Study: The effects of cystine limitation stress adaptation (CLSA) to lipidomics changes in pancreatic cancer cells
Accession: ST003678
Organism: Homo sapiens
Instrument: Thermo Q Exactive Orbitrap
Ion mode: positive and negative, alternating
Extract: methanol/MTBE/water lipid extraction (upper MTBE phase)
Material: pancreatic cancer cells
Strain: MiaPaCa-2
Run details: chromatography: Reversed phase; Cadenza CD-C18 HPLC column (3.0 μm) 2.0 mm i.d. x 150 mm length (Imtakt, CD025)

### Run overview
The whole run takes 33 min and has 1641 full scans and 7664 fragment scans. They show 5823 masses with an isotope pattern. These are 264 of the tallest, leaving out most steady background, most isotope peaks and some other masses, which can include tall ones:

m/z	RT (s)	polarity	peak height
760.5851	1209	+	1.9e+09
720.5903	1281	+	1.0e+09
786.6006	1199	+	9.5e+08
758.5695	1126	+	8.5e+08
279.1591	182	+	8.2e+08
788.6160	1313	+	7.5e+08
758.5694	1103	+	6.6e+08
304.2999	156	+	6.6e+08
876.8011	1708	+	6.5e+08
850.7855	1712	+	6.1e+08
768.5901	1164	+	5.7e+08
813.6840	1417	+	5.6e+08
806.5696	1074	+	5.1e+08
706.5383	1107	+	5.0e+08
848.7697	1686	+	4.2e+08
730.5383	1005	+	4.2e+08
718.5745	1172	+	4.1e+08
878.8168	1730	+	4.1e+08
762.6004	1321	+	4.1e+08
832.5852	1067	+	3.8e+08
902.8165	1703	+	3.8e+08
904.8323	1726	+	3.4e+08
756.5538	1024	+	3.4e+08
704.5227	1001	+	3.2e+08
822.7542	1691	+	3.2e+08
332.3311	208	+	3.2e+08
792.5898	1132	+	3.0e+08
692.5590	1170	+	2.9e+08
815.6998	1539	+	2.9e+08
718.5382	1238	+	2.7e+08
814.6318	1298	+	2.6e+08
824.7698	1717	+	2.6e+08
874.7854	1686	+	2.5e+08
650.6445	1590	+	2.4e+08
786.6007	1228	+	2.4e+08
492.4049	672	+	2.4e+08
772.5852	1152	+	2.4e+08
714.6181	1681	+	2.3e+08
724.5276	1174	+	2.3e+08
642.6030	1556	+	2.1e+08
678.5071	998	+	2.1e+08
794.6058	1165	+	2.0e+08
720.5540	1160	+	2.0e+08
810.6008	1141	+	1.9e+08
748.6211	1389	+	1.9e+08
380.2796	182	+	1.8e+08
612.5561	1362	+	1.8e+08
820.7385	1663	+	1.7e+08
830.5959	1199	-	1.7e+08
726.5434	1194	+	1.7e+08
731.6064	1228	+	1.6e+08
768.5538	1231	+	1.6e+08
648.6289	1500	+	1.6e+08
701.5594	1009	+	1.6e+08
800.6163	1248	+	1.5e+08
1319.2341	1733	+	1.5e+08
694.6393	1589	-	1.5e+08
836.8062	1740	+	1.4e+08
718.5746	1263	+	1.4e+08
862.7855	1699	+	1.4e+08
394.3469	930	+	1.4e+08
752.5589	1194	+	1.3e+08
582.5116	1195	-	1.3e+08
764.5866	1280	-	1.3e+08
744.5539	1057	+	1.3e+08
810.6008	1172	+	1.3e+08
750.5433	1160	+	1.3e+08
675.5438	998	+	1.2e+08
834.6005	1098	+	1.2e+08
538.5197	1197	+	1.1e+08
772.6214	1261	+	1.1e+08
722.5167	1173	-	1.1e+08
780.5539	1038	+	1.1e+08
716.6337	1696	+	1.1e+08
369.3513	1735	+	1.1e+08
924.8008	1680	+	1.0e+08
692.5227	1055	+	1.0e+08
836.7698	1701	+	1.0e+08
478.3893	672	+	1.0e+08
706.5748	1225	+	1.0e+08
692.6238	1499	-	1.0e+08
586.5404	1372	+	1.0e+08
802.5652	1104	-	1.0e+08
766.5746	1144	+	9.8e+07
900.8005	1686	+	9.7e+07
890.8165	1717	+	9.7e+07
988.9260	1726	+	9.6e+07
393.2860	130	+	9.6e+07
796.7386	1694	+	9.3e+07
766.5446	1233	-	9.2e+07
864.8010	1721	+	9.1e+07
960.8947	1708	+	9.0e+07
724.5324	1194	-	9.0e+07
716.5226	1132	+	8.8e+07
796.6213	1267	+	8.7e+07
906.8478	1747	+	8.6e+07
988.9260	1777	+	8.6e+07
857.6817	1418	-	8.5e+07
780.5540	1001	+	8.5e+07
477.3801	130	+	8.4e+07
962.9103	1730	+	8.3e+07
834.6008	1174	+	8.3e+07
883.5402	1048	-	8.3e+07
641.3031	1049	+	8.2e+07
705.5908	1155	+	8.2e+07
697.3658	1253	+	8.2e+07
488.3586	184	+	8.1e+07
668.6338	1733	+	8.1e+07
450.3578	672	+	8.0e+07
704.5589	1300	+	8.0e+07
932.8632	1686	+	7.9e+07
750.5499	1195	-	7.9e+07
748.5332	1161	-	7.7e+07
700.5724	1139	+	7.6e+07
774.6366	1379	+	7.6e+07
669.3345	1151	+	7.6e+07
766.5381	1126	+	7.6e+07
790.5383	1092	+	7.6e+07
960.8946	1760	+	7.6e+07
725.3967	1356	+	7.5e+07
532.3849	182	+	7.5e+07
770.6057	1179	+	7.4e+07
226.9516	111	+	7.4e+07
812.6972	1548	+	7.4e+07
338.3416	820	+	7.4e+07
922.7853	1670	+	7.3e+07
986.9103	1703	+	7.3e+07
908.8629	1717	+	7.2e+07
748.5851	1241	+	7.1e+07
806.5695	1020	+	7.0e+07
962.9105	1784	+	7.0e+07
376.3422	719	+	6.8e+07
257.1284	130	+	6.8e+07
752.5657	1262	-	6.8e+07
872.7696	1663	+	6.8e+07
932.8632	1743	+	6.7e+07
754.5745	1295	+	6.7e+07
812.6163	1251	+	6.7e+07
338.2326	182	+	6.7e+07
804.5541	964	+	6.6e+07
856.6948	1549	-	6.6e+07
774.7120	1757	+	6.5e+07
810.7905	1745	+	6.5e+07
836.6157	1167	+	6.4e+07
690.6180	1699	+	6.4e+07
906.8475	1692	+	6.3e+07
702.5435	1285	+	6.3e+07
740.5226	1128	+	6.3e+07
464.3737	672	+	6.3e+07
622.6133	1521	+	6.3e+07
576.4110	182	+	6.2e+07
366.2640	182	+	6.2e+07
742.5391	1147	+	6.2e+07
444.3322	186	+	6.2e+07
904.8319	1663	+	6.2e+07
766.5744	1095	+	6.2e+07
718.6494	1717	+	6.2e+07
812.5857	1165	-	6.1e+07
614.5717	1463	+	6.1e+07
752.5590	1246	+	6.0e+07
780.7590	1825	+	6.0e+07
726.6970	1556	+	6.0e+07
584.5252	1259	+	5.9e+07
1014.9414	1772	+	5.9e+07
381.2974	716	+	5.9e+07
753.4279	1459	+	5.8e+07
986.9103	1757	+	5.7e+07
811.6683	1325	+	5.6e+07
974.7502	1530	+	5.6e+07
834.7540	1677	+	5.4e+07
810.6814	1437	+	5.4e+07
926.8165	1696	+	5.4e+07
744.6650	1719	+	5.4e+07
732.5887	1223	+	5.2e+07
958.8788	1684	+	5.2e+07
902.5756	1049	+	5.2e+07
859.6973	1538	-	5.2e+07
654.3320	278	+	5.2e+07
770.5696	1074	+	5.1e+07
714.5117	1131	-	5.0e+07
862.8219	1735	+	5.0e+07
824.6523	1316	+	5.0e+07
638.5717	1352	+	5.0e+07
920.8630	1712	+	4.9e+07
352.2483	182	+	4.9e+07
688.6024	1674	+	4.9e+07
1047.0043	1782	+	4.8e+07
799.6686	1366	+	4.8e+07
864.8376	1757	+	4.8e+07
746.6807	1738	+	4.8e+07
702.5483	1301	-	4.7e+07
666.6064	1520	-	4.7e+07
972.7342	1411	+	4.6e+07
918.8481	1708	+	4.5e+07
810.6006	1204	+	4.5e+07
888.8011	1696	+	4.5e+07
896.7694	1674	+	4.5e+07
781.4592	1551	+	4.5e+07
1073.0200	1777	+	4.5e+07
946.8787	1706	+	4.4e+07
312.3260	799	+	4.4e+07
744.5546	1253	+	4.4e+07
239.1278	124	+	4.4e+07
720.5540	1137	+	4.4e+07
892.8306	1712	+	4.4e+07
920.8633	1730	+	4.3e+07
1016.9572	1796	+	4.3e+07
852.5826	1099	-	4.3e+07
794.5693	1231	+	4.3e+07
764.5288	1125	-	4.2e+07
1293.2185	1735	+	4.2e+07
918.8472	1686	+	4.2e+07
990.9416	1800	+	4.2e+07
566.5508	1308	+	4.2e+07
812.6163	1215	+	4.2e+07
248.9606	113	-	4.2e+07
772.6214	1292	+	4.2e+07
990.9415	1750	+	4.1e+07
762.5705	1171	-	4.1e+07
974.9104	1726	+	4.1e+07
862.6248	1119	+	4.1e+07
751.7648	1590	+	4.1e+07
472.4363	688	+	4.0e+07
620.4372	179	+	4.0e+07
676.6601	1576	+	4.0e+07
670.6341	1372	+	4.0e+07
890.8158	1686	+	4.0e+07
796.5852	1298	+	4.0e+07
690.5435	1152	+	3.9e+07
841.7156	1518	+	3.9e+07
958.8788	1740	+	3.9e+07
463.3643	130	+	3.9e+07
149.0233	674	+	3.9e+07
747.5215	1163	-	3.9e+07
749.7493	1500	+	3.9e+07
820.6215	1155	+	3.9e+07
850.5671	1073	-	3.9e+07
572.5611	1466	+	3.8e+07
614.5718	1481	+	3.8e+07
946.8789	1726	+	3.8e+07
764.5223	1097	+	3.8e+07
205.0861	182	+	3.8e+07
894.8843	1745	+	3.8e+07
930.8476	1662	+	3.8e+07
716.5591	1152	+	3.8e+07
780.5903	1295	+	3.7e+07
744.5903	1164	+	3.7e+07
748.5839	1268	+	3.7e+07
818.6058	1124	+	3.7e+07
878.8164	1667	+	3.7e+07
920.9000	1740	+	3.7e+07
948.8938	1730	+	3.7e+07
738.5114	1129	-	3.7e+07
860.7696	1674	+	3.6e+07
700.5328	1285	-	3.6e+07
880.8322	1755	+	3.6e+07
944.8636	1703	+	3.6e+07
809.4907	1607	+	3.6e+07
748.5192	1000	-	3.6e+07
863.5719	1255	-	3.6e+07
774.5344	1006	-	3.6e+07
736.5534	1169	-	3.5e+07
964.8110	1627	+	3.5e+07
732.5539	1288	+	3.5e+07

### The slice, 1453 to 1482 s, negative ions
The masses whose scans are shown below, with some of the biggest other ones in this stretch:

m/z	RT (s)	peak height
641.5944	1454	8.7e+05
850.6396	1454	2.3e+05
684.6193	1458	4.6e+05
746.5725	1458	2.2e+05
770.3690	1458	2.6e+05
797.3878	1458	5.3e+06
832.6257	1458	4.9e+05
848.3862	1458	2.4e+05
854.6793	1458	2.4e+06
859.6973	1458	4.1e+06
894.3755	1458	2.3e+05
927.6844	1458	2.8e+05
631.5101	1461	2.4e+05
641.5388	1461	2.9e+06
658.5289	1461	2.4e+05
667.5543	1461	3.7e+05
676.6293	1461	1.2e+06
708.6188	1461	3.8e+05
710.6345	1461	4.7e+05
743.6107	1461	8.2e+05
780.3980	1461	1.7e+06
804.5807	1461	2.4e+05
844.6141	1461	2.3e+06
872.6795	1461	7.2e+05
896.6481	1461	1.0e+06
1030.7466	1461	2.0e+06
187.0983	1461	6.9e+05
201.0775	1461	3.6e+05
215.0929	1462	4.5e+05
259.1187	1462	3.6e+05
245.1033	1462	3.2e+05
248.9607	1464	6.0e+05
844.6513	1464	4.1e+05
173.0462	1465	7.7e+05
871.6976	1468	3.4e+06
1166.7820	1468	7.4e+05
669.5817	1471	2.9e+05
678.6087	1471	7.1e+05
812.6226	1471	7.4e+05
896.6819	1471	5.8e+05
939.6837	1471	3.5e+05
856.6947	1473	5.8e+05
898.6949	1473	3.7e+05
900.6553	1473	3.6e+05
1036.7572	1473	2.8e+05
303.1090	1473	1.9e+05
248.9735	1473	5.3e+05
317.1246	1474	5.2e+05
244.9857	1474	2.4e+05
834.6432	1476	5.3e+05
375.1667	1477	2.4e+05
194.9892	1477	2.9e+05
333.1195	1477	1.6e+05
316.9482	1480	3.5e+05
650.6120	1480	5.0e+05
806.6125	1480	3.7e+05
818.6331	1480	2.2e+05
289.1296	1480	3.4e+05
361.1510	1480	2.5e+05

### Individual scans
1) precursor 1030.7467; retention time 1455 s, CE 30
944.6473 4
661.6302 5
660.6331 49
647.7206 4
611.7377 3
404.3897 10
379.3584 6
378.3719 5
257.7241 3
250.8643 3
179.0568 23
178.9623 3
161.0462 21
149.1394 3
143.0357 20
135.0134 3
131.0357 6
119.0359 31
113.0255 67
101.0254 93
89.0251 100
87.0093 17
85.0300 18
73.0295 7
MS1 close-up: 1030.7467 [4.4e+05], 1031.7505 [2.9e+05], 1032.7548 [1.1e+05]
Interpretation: Small ions: 89.0251 C3H5O3-, 87.0093 C3H3O3-, 85.0300 C4H5O2-, 73.0295 C3H5O2-. Often a marker: 89.0251 (lactate); isomers are possible.

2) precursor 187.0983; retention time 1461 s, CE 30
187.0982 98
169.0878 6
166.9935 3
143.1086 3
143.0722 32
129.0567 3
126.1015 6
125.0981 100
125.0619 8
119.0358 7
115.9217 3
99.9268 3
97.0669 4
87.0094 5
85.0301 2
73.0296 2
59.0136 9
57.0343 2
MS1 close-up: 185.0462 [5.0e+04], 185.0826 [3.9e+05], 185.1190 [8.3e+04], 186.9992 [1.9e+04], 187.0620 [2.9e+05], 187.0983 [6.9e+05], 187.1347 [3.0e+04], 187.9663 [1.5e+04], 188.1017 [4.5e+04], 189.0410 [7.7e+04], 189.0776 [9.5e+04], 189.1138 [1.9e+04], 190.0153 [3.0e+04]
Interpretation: Likely formula C9H16O4 ([M-H]-, ion C9H15O4-).
Peaks:
- 59.0136 C2H3O2- (loss of C7H12O2)
- 87.0094 C3H3O3- (loss of C6H12O)
- 119.0358 C4H7O4- (loss of C5H8)
- 125.0619 C7H9O2- (loss of C2H6O2)
- 125.0981 C8H13O- (loss of CH2O3)
- 143.0722 C7H11O3- (loss of C2H4O)
- 169.0878 C9H13O3- (loss of H2O)
- 187.0982 C9H15O4- precursor
Candidates for C9H16O4 [M-H]-, with the chance of each:
- Azelaic acid, O=C(O)CCCCCCCC(=O)O (0.17)
- Aspinonene, CC(O)C=CC(O)(CO)C1OC1C (0.04)
- not listed (0.79)

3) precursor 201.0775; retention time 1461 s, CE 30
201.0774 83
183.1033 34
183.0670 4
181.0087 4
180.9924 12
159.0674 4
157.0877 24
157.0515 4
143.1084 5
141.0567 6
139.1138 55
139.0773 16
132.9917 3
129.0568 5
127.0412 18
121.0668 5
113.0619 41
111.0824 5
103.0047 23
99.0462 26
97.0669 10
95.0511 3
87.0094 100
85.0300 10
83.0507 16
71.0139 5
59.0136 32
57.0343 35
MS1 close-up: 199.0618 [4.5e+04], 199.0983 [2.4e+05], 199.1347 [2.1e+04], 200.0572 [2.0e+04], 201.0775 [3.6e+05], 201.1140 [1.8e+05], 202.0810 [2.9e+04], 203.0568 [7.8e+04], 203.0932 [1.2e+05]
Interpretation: Best ion formula, uncertain: C9H13O5-.
Peaks:
- 57.0343 C3H5O- (loss of C6H8O4)
- 59.0136 C2H3O2- (loss of C7H10O3)
- 71.0139 C3H3O2- (loss of C6H10O3)
- 83.0507 C5H7O- (loss of C4H6O4)
- 85.0300 C4H5O2- (loss of C5H8O3)
- 87.0094 C3H3O3- (loss of C6H10O2)
- 97.0669 C6H9O- (loss of C3H4O4)
- 99.0462 C5H7O2- (loss of C4H6O3)
- 103.0047 C3H3O4- (loss of C6H10O)
- 111.0824 C7H11O- (loss of C2H2O4)
- 113.0619 C6H9O2- (loss of C3H4O3)
- 121.0668 C8H9O- (loss of CH4O4)
- 129.0568 C6H9O3- (loss of C3H4O2)
- 139.0773 C8H11O2- (loss of CH2O3)
- 141.0567 C7H9O3- (loss of C2H4O2)
- 157.0877 C8H13O3- (loss of CO2)
- 183.0670 C9H11O4- (loss of H2O)
- 201.0774 C9H13O5- precursor

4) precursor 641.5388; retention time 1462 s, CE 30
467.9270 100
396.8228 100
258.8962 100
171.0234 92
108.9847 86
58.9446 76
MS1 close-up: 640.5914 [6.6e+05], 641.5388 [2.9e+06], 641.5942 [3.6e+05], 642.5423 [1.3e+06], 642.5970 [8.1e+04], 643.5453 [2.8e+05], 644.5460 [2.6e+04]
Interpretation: Reads as inorganic or metal-containing ion.

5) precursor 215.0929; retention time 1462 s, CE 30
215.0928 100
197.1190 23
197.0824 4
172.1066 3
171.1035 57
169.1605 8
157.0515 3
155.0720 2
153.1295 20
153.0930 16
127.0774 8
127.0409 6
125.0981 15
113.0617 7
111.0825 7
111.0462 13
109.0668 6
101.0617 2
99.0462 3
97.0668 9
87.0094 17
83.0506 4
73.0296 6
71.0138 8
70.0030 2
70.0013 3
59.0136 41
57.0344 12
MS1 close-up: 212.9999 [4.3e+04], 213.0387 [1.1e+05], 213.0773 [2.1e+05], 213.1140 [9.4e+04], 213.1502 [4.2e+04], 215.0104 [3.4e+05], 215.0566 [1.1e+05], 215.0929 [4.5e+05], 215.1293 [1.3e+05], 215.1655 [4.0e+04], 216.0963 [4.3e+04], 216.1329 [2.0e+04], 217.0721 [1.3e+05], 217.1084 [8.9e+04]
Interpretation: Best ion formula, uncertain: C10H15O5-. The spectrum may be mixed.
Peaks:
- 57.0344 C3H5O- (loss of C7H10O4)
- 59.0136 C2H3O2- (loss of C8H12O3)
- 71.0138 C3H3O2- (loss of C7H12O3)
- 73.0296 C3H5O2- (loss of C7H10O3)
- 83.0506 C5H7O- (loss of C5H8O4)
- 87.0094 C3H3O3- (loss of C7H12O2)
- 97.0668 C6H9O- (loss of C4H6O4)
- 99.0462 C5H7O2- (loss of C5H8O3)
- 101.0617 C5H9O2- (loss of C5H6O3)
- 109.0668 C7H9O- (loss of C3H6O4)
- 111.0462 C6H7O2- (loss of C4H8O3)
- 111.0825 C7H11O- (loss of C3H4O4)
- 113.0617 C6H9O2- (loss of C4H6O3)
- 125.0981 C8H13O- (loss of C2H2O4)
- 127.0409 C6H7O3- (loss of C4H8O2)
- 127.0774 C7H11O2- (loss of C3H4O3)
- 153.0930 C9H13O2- (loss of CH2O3)
- 155.0720 C8H11O3- (loss of C2H4O2)
- 157.0515 C7H9O4- (loss of C3H6O)
- 171.1035 C9H15O3- (loss of CO2)
- 197.0824 C10H13O4- (loss of H2O)
- 215.0928 C10H15O5- precursor

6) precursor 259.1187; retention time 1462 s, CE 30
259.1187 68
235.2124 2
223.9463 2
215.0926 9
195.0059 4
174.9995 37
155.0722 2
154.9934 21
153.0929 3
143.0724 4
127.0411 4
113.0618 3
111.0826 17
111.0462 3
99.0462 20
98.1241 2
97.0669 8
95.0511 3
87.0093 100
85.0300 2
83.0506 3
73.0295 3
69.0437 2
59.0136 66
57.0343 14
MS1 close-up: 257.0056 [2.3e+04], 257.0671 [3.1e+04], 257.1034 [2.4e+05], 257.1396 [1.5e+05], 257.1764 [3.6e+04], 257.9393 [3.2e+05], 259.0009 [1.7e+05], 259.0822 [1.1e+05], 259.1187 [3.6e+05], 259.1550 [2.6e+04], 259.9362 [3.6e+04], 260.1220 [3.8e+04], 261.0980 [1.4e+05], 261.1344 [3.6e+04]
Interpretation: Best ion formula, uncertain: C12H19O6-.
Peaks:
- 57.0343 C3H5O-
- 59.0136 C2H3O2-
- 87.0093 C3H3O3- (loss of C9H16O3)
- 97.0669 C6H9O- (loss of C6H10O5)
- 99.0462 C5H7O2- (loss of C7H12O4)
- 111.0826 C7H11O- (loss of C5H8O5)
- 127.0411 C6H7O3- (loss of C6H12O3)
- 215.0926 C10H15O5- (loss of C2H4O)
- 259.1187 C12H19O6- precursor

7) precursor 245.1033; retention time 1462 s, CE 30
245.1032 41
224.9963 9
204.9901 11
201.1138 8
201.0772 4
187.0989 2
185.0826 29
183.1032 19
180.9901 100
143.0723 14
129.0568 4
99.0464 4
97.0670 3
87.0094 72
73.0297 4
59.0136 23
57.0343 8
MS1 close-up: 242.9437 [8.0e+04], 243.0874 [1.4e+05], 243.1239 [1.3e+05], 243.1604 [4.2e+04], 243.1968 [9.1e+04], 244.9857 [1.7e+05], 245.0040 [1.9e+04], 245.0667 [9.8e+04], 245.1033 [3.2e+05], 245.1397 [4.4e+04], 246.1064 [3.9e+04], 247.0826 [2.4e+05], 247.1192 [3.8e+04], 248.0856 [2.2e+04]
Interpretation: Composition C11H17O6-; not identified further. The spectrum may be mixed.
Peaks:
- 57.0343 C3H5O- (loss of C8H12O5)
- 59.0136 C2H3O2- (loss of C9H14O4)
- 87.0094 C3H3O3- (loss of C8H14O3)
- 143.0723 C7H11O3- (loss of C4H6O3)
- 183.1032 C10H15O3- (loss of CH2O3)
- 185.0826 C9H13O4- (loss of C2H4O2)
- 201.1138 C10H17O4- (loss of CO2)
- 245.1032 C11H17O6- precursor

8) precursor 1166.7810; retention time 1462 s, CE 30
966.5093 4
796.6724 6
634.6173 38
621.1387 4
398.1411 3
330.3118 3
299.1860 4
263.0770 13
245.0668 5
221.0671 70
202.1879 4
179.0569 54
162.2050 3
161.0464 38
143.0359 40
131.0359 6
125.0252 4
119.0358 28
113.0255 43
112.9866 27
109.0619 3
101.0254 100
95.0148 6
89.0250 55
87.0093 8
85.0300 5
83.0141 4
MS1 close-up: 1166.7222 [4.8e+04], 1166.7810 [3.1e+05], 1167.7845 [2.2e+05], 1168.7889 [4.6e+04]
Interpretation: [M+HCOO]- of C59H111NO18; a weak lead is CCCCCCCCCCCCCCC=CC(O)C(COC1OC(COC2OC(CO)C(OC3OC(CO)C(O)C(O)C3O)C(O)C2O)C(O)C(O)C1O)NC(=O)CCCCCCCCCCCCCCCCCCCCC or something close to it. Class: Sphingolipids.
Peaks:
- 83.0141 C4H3O2-
- 85.0300 C4H5O2-
- 87.0093 C3H3O3-
- 89.0250 C3H5O3-
- 95.0148 C5H3O2-
- 101.0254 C4H5O3-
- 113.0255 C5H5O3-
- 119.0358 C4H7O4-
- 125.0252 C6H5O3-
- 131.0359 C5H7O4-
- 143.0359 C6H7O4-
- 161.0464 C6H9O5-
- 179.0569 C6H11O6-
- 221.0671 C8H13O7-
- 245.0668 C10H13O7-
- 263.0770 C10H15O8-
Candidates for C59H111NO18 [M+HCOO]-, with the chance of each:
- CCCCCCCCCCCCCCC=CC(O)C(COC1OC(COC2OC(CO)C(OC3OC(CO)C(O)C(O)C3O)C(O)C2O)C(O)C(O)C1O)NC(=O)CCCCCCCCCCCCCCCCCCCCC (0.15)
- CCCCCCCCCCCCCC=CC(O)C(COC1OC(CO)C(OC2OC(CO)C(OC3OC(CO)C(O)C(O)C3O)C(O)C2O)C(O)C1O)NC(=O)CCCCCCCCCCCCCCCCCCCCCC (0.05)
- CCCCCCCCCCCCCCCCCCCCCC(=O)NC(COC1OC(COC2OC(COC3OC(CO)C(O)C(O)C3O)C(O)C(O)C2O)C(O)C(O)C1O)C(O)C=CCCCCCCCCCCCC(C)C (0.04)
- CCCCCCCCCCCCCCCCCCCC=CC(O)C(COC1OC(CO)C(OC2OC(CO)C(OC3OC(CO)C(O)C(O)C3O)C(O)C2O)C(O)C1O)NC(=O)CCCCCCCCCCCCCCCC (0.04)
- not listed (0.72)

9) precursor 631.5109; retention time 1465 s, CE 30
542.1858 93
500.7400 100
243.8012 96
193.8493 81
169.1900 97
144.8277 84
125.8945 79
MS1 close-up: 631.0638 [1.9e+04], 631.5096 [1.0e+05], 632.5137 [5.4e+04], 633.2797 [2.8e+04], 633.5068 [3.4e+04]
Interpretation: Reads as inorganic or metal-containing ion.

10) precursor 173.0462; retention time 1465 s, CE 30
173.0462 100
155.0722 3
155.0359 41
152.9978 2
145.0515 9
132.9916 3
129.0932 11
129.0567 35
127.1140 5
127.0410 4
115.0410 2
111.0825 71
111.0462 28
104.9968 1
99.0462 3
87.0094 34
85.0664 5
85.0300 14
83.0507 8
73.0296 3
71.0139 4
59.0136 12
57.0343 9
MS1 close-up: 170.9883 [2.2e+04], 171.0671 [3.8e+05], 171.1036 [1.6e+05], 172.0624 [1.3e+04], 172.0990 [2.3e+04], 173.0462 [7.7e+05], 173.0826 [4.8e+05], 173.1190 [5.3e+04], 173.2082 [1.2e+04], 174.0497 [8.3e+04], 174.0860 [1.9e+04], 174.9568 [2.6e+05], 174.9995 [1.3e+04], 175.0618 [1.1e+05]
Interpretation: Composition C7H9O5-; not identified further.
Peaks:
- 57.0343 C3H5O- (loss of C4H4O4)
- 59.0136 C2H3O2- (loss of C5H6O3)
- 71.0139 C3H3O2- (loss of C4H6O3)
- 73.0296 C3H5O2- (loss of C4H4O3)
- 83.0507 C5H7O- (loss of C2H2O4)
- 85.0300 C4H5O2- (loss of C3H4O3)
- 85.0664 C5H9O- (loss of C2O4)
- 87.0094 C3H3O3- (loss of C4H6O2)
- 99.0462 C5H7O2- (loss of C2H2O3)
- 111.0462 C6H7O2- (loss of CH2O3)
- 127.0410 C6H7O3- (loss of CH2O2)
- 129.0567 C6H9O3- (loss of CO2)
- 145.0515 C6H9O4- (loss of CO)
- 155.0359 C7H7O4- (loss of H2O)
- 173.0462 C7H9O5- precursor

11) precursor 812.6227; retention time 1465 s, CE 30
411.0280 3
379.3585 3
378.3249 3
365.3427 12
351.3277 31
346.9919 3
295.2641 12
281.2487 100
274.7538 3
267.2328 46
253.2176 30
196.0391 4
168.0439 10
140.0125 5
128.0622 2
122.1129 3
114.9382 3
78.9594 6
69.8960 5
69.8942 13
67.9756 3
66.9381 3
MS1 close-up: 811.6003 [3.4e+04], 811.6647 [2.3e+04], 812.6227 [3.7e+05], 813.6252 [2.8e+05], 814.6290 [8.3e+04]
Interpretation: Likely formula C46H88NO8P ([M-H]-, ion C46H87NO8P-). Class: Glycerophospholipids.
Peaks:
- 78.9594 O3P-
- 140.0125 C2H7NO4P-
- 168.0439 C4H11NO4P-
- 196.0391 C5H11NO5P-
- 253.2176 C16H29O2-
- 267.2328 C17H31O2-
- 281.2487 C18H33O2-
- 295.2641 C19H35O2-
- 351.3277 C23H43O2-
- 365.3427 C24H45O2-

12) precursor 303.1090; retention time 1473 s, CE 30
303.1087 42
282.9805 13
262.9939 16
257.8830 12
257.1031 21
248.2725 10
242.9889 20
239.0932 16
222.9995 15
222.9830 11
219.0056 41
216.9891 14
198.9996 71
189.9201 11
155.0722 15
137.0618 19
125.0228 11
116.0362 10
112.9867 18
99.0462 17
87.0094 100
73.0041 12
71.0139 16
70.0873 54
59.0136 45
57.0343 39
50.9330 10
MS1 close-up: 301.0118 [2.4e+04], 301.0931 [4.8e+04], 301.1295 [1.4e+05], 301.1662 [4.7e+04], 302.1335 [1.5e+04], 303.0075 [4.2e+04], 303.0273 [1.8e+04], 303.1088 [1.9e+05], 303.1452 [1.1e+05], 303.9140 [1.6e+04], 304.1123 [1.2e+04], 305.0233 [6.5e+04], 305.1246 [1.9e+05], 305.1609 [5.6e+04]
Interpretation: Composition C13H19O8-; not identified further.

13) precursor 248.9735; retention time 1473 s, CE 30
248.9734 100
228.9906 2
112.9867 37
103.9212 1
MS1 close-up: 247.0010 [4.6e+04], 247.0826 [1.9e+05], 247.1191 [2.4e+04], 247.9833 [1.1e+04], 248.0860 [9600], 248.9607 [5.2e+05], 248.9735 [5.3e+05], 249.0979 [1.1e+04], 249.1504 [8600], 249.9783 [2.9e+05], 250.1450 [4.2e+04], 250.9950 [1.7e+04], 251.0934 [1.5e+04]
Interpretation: Reads as inorganic or metal-containing ion. The spectrum may be mixed.

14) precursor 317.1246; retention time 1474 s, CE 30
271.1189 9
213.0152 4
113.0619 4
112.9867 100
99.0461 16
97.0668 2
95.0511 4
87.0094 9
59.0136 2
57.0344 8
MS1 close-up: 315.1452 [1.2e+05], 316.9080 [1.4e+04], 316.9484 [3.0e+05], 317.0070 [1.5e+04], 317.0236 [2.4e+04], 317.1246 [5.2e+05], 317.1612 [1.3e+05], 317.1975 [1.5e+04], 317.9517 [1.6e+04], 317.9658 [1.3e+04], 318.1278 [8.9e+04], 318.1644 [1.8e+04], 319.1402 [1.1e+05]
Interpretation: Best ion formula, uncertain: C14H21O8-. Another ion of the same compound would help confirm this.

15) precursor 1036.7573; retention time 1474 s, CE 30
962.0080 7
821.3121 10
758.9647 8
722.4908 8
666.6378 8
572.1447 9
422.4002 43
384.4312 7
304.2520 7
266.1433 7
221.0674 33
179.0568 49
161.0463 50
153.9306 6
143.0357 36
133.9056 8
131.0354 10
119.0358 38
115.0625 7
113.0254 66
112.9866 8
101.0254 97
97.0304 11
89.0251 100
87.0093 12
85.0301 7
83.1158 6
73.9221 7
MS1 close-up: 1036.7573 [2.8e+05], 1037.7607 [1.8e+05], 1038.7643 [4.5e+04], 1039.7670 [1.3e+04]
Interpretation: Small ions: 97.0304 C5H5O2-, 89.0251 C3H5O3-, 87.0093 C3H3O3-, 85.0301 C4H5O2-. Often a marker: 89.0251 (lactate); isomers are possible.

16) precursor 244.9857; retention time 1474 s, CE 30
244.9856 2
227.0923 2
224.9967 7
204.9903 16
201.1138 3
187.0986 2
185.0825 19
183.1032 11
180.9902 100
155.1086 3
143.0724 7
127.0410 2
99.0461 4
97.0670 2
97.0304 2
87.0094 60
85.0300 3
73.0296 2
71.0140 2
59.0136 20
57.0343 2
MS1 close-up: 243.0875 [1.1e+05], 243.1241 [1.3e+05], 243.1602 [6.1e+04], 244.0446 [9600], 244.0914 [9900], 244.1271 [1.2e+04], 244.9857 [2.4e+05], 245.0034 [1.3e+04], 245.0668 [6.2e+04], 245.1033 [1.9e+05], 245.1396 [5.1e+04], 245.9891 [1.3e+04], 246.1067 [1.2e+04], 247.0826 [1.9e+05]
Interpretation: Small ions: 87.0094 C3H3O3-, 59.0136 C2H3O2-. The spectrum may be mixed.

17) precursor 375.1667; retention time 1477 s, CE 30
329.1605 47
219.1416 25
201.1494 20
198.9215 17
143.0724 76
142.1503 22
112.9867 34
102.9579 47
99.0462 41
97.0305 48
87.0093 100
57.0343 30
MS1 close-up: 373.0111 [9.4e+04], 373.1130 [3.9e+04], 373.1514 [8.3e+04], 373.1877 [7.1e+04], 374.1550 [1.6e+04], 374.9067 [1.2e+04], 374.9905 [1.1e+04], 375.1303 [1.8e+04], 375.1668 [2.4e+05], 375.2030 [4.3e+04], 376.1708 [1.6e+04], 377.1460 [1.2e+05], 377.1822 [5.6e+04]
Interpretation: Mass differences fit CH2O2 to 329.1605. Small ions: 87.0093 C3H3O3-, 57.0343 C3H5O-.

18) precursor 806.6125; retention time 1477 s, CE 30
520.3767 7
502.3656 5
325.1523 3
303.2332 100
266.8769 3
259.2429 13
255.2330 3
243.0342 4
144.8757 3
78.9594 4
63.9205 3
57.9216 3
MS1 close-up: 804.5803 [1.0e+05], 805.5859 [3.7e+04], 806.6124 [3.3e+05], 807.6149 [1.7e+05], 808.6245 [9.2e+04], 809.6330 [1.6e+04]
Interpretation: Best ion formula, uncertain: C47H85NO7P-. Class: Glycerophospholipids.
Peaks:
- 259.2429 C19H31-
- 303.2332 C20H31O2-
- 502.3656 C27H53NO5P-
- 520.3767 C27H55NO6P-

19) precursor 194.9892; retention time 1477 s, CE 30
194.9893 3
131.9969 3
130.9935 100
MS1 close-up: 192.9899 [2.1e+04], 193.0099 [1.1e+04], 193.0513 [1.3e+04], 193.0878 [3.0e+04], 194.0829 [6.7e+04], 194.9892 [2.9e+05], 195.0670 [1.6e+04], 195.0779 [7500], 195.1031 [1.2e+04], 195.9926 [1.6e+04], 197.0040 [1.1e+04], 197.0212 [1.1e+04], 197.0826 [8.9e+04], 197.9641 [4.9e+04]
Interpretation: Best ion formula, uncertain: C4HF6O2-. Another ion of the same compound would help confirm this.
Peaks:
- 130.9935 C3F5- (loss of CHFO2)
- 194.9893 C4HF6O2- precursor

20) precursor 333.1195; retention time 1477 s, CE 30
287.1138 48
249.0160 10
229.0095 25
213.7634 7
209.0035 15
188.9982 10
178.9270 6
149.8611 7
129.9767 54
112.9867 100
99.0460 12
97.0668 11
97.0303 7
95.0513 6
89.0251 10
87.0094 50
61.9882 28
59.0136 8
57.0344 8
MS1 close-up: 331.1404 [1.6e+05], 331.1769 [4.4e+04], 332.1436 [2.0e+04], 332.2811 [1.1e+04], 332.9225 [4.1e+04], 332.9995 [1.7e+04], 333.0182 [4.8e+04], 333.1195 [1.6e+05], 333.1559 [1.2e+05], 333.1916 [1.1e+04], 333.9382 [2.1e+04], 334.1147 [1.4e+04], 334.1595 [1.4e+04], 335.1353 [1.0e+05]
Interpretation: Best ion formula, uncertain: C14H21O9-. Another ion of the same compound would help confirm this. The spectrum may be mixed.

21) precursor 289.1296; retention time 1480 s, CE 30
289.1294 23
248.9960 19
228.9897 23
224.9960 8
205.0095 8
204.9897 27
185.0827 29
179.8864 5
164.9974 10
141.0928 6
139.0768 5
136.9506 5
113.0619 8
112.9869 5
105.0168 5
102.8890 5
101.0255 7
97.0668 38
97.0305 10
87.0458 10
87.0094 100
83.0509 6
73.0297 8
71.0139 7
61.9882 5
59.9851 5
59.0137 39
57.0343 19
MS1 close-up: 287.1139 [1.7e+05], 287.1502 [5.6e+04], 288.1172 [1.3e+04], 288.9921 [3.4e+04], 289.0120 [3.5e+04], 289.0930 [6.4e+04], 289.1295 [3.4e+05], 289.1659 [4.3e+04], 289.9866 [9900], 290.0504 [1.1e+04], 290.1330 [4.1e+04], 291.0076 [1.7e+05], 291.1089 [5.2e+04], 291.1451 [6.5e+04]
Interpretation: Best ion formula, uncertain: C13H21O7-. This scan alone may not settle the call.
Peaks:
- 57.0343 C3H5O-
- 59.0137 C2H3O2-
- 71.0139 C3H3O2-
- 73.0297 C3H5O2-
- 83.0509 C5H7O-
- 87.0094 C3H3O3-
- 87.0458 C4H7O2-
- 97.0305 C5H5O2- (loss of C8H16O5)
- 97.0668 C6H9O- (loss of C7H12O6)
- 101.0255 C4H5O3- (loss of C9H16O4)
- 113.0619 C6H9O2- (loss of C7H12O5)
- 139.0768 C8H11O2- (loss of C5H10O5)
- 141.0928 C8H13O2- (loss of C5H8O5)
- 185.0827 C9H13O4- (loss of C4H8O3)
- 289.1294 C13H21O7- precursor

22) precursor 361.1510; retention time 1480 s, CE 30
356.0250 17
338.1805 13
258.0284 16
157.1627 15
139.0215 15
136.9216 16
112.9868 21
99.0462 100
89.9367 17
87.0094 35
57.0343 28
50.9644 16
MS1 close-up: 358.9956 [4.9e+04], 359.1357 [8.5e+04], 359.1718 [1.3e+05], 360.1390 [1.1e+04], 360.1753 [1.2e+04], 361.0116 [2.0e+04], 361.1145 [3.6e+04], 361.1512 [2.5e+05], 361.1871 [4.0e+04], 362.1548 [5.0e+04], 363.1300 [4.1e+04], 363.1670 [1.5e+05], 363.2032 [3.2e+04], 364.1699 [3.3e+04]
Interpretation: Small ions: 87.0094 C3H3O3-, 57.0343 C3H5O-.

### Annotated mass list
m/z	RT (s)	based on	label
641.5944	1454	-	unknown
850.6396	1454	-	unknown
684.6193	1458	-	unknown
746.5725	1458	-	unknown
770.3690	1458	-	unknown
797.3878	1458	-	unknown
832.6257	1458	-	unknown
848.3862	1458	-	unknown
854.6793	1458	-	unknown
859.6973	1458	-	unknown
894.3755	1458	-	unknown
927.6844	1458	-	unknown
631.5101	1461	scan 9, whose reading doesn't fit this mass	unknown
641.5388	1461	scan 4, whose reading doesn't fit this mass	unknown
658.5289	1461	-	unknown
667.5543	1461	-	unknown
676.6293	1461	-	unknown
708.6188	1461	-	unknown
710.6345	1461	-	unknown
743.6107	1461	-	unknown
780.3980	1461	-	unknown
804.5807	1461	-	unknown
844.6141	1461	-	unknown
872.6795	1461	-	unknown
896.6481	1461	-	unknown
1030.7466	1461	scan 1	unknown
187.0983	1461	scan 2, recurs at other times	probably C9H16O4 [M-H]- (perhaps background, or a peak's tail)
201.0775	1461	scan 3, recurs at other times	tentatively C9H13O5- (perhaps background, or a peak's tail)
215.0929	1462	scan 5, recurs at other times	tentatively C10H15O5- (the spectrum may be mixed) (perhaps background, or a peak's tail)
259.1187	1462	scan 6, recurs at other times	tentatively C12H19O6- (perhaps background, or a peak's tail)
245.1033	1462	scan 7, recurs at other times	C11H17O6- (the spectrum may be mixed) (perhaps background, or a peak's tail)
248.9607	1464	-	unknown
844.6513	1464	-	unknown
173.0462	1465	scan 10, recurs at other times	C7H9O5- (perhaps background, or a peak's tail)
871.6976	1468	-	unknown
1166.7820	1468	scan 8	tentatively CCCCCCCCCCCCCCC=CC(O)C(COC1OC(COC2OC(CO)C(OC3OC(CO)C(O)C(O)C3O)C(O)C2O)C(O)C(O)C1O)NC(=O)CCCCCCCCCCCCCCCCCCCCC or an isomer, C59H111NO18 [M+HCOO]-
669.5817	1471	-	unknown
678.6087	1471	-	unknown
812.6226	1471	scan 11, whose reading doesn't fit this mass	unknown
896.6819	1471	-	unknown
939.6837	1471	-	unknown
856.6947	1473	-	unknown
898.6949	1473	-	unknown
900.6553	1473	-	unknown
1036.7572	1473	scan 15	unknown
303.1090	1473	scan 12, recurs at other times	probably C13H19O8- (perhaps background, or a peak's tail)
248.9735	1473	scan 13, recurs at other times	probably an inorganic or metal-containing ion (perhaps background, or a peak's tail)
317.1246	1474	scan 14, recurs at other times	tentatively C14H21O8- (perhaps background, or a peak's tail)
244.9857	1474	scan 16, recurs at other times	unknown (perhaps background, or a peak's tail)
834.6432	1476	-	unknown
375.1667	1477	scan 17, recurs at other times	unknown (perhaps background, or a peak's tail)
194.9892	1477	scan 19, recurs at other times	tentatively C4HF6O2- (perhaps background, or a peak's tail)
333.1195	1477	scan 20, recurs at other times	tentatively C14H21O9- (the spectrum may be mixed) (perhaps background, or a peak's tail)
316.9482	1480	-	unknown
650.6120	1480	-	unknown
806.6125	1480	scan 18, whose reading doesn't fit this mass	unknown
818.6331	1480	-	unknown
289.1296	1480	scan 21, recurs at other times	tentatively C13H21O7- (perhaps background, or a peak's tail)
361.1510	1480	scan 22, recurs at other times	unknown (perhaps background, or a peak's tail)